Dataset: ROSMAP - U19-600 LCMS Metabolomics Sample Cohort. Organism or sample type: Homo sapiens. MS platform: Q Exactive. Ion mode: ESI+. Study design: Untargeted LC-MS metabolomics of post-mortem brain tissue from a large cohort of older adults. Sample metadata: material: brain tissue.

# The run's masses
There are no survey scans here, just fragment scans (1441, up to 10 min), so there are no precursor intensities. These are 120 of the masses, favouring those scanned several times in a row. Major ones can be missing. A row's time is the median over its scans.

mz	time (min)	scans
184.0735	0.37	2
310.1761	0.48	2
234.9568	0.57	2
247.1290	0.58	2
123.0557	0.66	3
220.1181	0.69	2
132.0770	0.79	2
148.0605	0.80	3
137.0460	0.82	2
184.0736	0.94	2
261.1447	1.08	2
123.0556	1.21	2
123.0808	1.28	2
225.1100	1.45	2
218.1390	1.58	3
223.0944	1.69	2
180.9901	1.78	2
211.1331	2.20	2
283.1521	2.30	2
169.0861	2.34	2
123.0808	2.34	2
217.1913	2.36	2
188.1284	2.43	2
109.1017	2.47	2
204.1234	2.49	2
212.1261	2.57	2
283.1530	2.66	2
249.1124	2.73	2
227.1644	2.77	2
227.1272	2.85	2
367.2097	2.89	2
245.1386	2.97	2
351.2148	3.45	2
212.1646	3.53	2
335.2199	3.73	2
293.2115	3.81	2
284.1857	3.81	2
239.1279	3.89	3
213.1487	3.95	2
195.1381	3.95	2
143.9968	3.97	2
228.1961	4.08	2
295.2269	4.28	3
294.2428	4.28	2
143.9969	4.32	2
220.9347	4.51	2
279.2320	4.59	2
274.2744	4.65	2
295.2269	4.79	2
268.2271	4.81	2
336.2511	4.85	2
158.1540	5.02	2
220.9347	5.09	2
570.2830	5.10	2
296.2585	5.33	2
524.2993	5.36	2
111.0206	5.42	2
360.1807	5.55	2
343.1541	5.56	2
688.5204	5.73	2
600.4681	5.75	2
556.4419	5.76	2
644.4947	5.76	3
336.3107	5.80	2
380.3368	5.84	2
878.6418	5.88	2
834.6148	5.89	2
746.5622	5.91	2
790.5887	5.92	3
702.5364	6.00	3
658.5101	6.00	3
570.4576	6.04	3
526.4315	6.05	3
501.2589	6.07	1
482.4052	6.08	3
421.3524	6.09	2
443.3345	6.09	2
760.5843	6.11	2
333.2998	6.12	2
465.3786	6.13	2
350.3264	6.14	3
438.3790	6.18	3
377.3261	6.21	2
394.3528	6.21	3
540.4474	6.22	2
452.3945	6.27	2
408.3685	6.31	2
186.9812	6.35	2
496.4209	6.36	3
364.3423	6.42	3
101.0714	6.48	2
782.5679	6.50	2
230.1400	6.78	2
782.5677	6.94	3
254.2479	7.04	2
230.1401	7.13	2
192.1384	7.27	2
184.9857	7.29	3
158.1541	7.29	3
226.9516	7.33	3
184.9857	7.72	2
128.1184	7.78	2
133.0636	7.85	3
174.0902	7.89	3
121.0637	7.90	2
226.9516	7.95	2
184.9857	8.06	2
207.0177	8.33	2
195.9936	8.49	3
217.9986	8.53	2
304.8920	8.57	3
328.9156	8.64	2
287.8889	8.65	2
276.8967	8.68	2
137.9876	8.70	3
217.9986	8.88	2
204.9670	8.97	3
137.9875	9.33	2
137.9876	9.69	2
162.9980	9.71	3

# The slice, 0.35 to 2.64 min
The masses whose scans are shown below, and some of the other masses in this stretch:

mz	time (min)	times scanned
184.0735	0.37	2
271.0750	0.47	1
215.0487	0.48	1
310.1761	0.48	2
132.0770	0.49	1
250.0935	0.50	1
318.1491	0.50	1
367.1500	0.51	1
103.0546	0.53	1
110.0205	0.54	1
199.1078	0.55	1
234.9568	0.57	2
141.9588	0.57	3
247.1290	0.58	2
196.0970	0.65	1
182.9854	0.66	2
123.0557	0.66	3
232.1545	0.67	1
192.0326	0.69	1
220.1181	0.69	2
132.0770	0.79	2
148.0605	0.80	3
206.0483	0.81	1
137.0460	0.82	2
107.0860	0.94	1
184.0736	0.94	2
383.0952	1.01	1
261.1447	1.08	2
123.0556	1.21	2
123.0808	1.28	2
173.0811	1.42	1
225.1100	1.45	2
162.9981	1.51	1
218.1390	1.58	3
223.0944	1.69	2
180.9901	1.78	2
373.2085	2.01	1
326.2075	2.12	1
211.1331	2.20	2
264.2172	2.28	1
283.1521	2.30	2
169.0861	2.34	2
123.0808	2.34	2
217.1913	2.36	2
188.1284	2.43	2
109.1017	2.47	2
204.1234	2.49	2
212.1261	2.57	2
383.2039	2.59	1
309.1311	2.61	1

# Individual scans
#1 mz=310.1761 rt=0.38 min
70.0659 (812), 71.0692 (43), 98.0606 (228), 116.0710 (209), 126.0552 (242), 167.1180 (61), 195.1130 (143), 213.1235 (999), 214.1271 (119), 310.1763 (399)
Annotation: [M+H]+ of C15H23N3O4; probably Pro-Pro-Pro, O=C(O)C1CCCN1C(=O)C1CCCN1C(=O)C1CCCN1 or a near isomer. (p = 0.78). Likely class: Polypeptides.
Peaks:
  70.0659: C4H8N+
  98.0606: C5H8NO+
  116.0710: C5H10NO2+
  126.0552: C6H8NO2+
  167.1180: C9H15N2O+
  195.1130: C10H15N2O2+
  213.1235: C10H17N2O3+
  310.1763: C15H24N3O4+ precursor

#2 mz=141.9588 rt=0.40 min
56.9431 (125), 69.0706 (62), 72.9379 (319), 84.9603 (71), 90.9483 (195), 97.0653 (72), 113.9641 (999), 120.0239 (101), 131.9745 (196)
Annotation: Reads as inorganic or metal-containing ion. (p = 0.80)

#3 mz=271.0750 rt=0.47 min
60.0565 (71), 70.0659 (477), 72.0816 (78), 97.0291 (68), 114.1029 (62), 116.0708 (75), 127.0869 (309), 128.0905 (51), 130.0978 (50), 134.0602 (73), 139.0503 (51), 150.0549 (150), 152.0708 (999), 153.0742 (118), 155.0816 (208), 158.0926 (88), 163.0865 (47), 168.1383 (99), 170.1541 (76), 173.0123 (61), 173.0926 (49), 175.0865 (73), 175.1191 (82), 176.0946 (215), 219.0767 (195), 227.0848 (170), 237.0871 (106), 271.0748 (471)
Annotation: Ion formula probably C11H15N2O4S+. (p = 0.77).
Peaks:
  70.0659: C4H8N+
  72.0816: C4H10N+
  97.0291: C5H5O2+
  116.0708: C5H10NO2+
  127.0869: C6H11N2O+
  134.0602: C8H8NO+
  139.0503: C6H7N2O2+
  150.0549: C8H8NO2+
  152.0708: C8H10NO2+
  155.0816: C7H11N2O2+
  163.0865: C9H11N2O+
  173.0926: C7H13N2O3+
  175.0865: C10H11N2O+
  176.0946: C10H12N2O+•
  219.0767: C11H11N2O3+
  227.0848: C10H15N2O2S+
  237.0871: C11H13N2O4+
  271.0748: C11H15N2O4S+ precursor
Ranked candidates for C11H14N2O4S [M+H]+:
  Cc1ncc(CO)c(C2NC(C(=O)O)CS2)c1O (0.35)
  Cc1ncc(CO)c(C=NC(CS)C(=O)O)c1O (in silico) (0.05)
  none of these (0.60)

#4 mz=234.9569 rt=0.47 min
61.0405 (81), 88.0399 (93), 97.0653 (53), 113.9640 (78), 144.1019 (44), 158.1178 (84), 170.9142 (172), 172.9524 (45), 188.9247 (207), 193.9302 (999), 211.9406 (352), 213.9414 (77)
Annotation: Reads as inorganic or metal-containing ion. (p = 0.80)

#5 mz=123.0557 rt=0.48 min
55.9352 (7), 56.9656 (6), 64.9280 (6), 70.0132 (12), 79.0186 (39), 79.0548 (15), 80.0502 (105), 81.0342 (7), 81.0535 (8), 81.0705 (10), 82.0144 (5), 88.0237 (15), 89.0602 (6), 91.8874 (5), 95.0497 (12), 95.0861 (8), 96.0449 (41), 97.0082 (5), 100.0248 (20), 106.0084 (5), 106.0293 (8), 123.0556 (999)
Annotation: [M+H]+ of C6H6N2O, probably Nicotinamide, NC(=O)c1cccnc1. (p = 0.85). Likely class: Pyridines and derivatives.
Peaks:
  79.0186: C5H3O+
  80.0502: C5H6N+
  81.0342: C5H5O+
  96.0449: C5H6NO+
  106.0293: C6H4NO+
  123.0556: C6H7N2O+ precursor
Ranked candidates for C6H6N2O [M+H]+:
  Nicotinamide, NC(=O)c1cccnc1 (0.85)
  none of these (0.15)

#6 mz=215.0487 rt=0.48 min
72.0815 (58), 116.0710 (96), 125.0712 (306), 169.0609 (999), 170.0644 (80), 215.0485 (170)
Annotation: Ion formula probably C8H11N2O3S+. (p = 0.80).
Peaks:
  116.0710: C5H10NO2+
  125.0712: C6H9N2O+
  169.0609: C7H9N2O3+
  215.0485: C8H11N2O3S+ precursor

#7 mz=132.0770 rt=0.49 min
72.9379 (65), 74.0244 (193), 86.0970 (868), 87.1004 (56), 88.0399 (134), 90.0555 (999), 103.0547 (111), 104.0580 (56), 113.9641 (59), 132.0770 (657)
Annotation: [M+H]+ of C4H9N3O2, probably Creatine, CN(CC(=O)O)C(=N)N. (p = 0.85).
Peaks:
  74.0244: C2H4NO2+
  88.0399: C3H6NO2+
  90.0555: C3H8NO2+
  132.0770: C4H10N3O2+ precursor
Ranked candidates for C4H9N3O2 [M+H]+:
  Creatine, CN(CC(=O)O)C(=N)N (0.85)
  none of these (0.15)

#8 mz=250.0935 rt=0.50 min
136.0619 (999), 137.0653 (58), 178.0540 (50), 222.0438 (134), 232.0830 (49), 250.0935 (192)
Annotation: The ion is C10H12N5O3+. (p = 1.00).
Peaks:
  136.0619: C5H6N5+
  232.0830: C10H10N5O2+
  250.0935: C10H12N5O3+ precursor

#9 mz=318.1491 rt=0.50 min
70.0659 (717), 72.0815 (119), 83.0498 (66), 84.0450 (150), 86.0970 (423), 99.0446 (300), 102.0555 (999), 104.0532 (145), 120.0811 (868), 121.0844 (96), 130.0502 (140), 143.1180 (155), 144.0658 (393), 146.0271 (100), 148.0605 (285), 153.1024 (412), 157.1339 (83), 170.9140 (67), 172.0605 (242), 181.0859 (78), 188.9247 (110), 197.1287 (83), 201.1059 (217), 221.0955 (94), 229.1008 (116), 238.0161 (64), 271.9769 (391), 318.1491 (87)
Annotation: [M+H]+ of C13H23N3O4S; a weak lead is Pro-Met-Ala, CSCCC(NC(=O)C1CCCN1)C(=O)NC(C)C(=O)O or something close to it. (p = 0.58). Likely class: Carboxylic acids and derivatives.
Peaks:
  70.0659: C4H8N+
  72.0815: C4H10N+
  83.0498: C5H7O+
  84.0450: C4H6NO+
  86.0970: C5H12N+
  99.0446: C5H7O2+
  102.0555: C4H8NO2+
  104.0532: C4H10NS+
  120.0811: C8H10N+
  130.0502: C5H8NO3+
  143.1180: C7H15N2O+
  144.0658: C6H10NO3+
  146.0271: C5H8NO2S+
  148.0605: C5H10NO4+
  153.1024: C8H13N2O+
  157.1339: C8H17N2O+
  172.0605: C7H10NO4+
  181.0859: C10H13O3+
  197.1287: C10H17N2O2+
  201.1059: C9H17N2OS+
  221.0955: C8H17N2O3S+
  229.1008: C10H17N2O2S+
  318.1491: C13H24N3O4S+ precursor

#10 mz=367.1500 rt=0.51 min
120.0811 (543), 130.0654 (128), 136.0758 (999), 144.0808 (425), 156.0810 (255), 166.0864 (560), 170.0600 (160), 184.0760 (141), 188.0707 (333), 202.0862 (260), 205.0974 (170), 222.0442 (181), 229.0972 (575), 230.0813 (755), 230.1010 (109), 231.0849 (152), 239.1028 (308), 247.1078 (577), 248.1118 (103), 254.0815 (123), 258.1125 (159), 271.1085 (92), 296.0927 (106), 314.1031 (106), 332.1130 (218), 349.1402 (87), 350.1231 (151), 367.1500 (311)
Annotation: Likely formula C17H22N2O7 ([M+H]+, ion C17H23N2O7+). (p = 0.78).
Peaks:
  120.0811: C8H10N+
  130.0654: C9H8N+
  136.0758: C8H10NO+
  144.0808: C10H10N+
  156.0810: C11H10N+
  166.0864: C9H12NO2+
  170.0600: C11H8NO+
  184.0760: C12H10NO+
  188.0707: C11H10NO2+
  202.0862: C12H12NO2+
  205.0974: C11H13N2O2+
  229.0972: C13H13N2O2+
  230.0813: C13H12NO3+
  239.1028: C11H15N2O4+
  247.1078: C13H15N2O3+
  254.0815: C15H12NO3+
  258.1125: C15H16NO3+
  271.1085: C15H15N2O3+
  296.0927: C17H14NO4+
  314.1031: C17H16NO5+
  332.1130: C17H18NO6+
  349.1402: C17H21N2O6+
  367.1500: C17H23N2O7+ precursor
Ranked candidates for C17H22N2O7 [M+H]+:
  Tryptophan 2-C-mannoside, NC(Cc1c(C2OC(CO)C(O)C(O)C2O)[nH]c2ccccc12)C(=O)O (0.28)
  1-beta-D-Glucopyranosyl-L-tryptophan, NC(Cc1cn(C2OC(CO)C(O)C(O)C2O)c2ccccc12)C(=O)O (0.07)
  none of these (0.65)

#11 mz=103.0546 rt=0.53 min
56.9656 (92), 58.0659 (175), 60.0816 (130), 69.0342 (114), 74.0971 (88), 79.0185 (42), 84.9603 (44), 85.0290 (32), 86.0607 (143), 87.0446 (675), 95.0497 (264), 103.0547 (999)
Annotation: Ion formula probably C8H7+. May be an in-source fragment.

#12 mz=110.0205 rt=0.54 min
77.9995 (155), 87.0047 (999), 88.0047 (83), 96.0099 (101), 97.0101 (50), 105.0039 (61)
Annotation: Reads as inorganic or metal-containing ion. A better scan would help confirm this. (p = 0.89)

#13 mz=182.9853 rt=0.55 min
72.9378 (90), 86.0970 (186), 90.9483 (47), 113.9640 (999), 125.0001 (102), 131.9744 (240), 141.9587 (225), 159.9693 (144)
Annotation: Reads as inorganic or metal-containing ion. (p = 0.80)

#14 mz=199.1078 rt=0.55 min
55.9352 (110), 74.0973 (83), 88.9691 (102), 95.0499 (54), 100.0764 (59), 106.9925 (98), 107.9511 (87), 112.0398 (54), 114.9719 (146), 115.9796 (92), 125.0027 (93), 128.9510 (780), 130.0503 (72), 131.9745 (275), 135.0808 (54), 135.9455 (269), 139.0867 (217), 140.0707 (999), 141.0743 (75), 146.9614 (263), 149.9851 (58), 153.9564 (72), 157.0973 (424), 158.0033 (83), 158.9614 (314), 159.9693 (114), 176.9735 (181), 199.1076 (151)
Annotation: Likely formula C9H14N2O3 ([M+H]+, ion C9H15N2O3+). Much of the strong signal is not assigned to this ion.

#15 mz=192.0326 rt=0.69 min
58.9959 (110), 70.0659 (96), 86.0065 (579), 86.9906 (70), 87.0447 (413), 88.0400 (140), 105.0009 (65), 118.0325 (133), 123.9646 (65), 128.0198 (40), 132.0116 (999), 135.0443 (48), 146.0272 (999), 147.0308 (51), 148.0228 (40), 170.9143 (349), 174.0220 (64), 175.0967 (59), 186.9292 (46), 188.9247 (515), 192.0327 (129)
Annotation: Likely formula C6H9NO4S ([M+H]+, ion C6H10NO4S+). (p = 0.93). Likely class: Carboxylic acids and derivatives.
Peaks:
  58.9959: C2H3S+
  70.0659: C4H8N+
  86.0065: C3H4NS+
  86.9906: C3H3OS+
  87.0447: C4H7O2+
  88.0400: C3H6NO2+
  105.0009: C3H5O2S+
  118.0325: C4H8NOS+
  132.0116: C4H6NO2S+
  146.0272: C5H8NO2S+
  174.0220: C6H8NO3S+
  192.0327: C6H10NO4S+ precursor

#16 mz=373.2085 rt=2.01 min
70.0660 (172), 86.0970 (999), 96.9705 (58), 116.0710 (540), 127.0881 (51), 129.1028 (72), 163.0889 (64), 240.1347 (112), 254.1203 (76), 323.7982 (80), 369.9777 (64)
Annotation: Likely formula C16H28N4O6 ([M+H]+, ion C16H29N4O6+). (p = 0.97).
Peaks:
  70.0660: C4H8N+
  86.0970: C5H12N+
  116.0710: C5H10NO2+
  129.1028: C6H13N2O+
  240.1347: C11H18N3O3+

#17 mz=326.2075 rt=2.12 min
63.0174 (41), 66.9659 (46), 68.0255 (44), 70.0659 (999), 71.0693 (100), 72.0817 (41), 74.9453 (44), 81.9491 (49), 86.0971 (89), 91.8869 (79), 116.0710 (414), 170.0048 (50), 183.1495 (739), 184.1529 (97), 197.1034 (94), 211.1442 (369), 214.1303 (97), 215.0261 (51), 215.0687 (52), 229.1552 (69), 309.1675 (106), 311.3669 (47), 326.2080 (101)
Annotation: Likely formula C16H27N3O4 ([M+H]+, ion C16H28N3O4+). (p = 0.96). Likely class: Carboxylic acids and derivatives.
Peaks:
  70.0659: C4H8N+
  72.0817: C4H10N+
  86.0971: C5H12N+
  116.0710: C5H10NO2+
  183.1495: C10H19N2O+
  211.1442: C11H19N2O2+
  229.1552: C11H21N2O3+
  326.2080: C16H28N3O4+ precursor
Ranked candidates for C16H27N3O4 [M+H]+:
  Pro-Leu-Pro, CC(C)CC(NC(=O)C1CCCN1)C(=O)N1CCCC1C(=O)O (0.21)
  Pro-Ile-Pro, CCC(C)C(NC(=O)C1CCCN1)C(=O)N1CCCC1C(=O)O (0.18)
  none of these (0.61)

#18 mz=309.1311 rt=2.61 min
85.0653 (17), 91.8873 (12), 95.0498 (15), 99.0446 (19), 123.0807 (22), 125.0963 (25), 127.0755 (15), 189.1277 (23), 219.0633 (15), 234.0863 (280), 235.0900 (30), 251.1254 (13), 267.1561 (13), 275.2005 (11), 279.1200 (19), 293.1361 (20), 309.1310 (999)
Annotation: Likely formula C14H22O6 ([M+Na]+, ion C14H22NaO6+). (p = 0.96). Likely class: Benzene and substituted derivatives.
Peaks:
  85.0653: C5H9O+
  95.0498: C6H7O+
  99.0446: C5H7O2+
  123.0807: C8H11O+
  125.0963: C8H13O+
  127.0755: C7H11O2+
  189.1277: C13H17O+
  219.0633: C10H12NaO4+
  234.0863: C11H15NaO4+•
  251.1254: C12H20NaO4+
  309.1310: C14H22NaO6+ precursor
Ranked candidates for C14H22O6 [M+Na]+:
  COc1cc(CCCO)cc(OC)c1OC(CO)CO (0.34)
  none of these (0.66)

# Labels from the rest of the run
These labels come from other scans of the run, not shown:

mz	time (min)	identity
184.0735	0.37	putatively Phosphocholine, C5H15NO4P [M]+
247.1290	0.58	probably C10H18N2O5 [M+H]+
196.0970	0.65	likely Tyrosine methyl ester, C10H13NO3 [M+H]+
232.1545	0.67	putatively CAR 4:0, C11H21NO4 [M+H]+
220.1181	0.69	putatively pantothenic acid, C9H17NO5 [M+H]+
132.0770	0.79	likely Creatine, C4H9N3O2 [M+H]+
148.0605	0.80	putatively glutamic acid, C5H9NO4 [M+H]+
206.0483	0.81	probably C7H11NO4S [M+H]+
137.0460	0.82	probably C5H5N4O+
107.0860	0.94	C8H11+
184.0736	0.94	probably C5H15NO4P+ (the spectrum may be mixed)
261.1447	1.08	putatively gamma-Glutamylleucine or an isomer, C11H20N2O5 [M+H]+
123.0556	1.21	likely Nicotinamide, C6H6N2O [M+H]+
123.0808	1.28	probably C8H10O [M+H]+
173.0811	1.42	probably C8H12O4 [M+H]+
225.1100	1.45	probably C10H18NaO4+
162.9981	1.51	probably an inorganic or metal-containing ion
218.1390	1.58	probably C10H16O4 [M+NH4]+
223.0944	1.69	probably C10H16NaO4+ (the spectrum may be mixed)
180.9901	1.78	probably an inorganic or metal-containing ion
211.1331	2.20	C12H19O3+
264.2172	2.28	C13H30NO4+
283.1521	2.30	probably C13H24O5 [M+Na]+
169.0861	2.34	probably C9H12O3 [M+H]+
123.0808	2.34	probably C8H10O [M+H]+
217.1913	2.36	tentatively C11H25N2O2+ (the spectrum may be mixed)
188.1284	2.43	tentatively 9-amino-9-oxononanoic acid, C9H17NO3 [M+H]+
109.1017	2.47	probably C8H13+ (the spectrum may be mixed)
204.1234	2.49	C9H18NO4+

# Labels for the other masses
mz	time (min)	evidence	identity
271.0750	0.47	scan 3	tentatively C11H15N2O4S+
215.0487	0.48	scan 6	tentatively C8H11N2O3S+
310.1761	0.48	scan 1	likely Pro-Pro-Pro or an isomer, C15H23N3O4 [M+H]+
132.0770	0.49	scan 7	likely Creatine, C4H9N3O2 [M+H]+
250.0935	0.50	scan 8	C10H12N5O3+
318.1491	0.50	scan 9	tentatively Pro-Met-Ala or an isomer, C13H23N3O4S [M+H]+
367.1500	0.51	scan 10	probably C17H22N2O7 [M+H]+
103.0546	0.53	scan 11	tentatively C8H7+
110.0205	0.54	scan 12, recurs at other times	probably an inorganic or metal-containing ion (perhaps background, or a peak's tail)
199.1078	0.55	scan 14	probably C9H14N2O3 [M+H]+ (the spectrum may be mixed)
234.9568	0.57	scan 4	probably an inorganic or metal-containing ion
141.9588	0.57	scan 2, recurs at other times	probably an inorganic or metal-containing ion (perhaps background, or a peak's tail)
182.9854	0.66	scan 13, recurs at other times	probably an inorganic or metal-containing ion (perhaps background, or a peak's tail)
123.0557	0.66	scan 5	likely Nicotinamide, C6H6N2O [M+H]+
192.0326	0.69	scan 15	probably C6H9NO4S [M+H]+
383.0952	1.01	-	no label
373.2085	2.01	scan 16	probably C16H28N4O6 [M+H]+
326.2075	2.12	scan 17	probably C16H27N3O4 [M+H]+
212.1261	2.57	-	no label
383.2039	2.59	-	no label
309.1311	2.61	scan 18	probably C14H22O6 [M+Na]+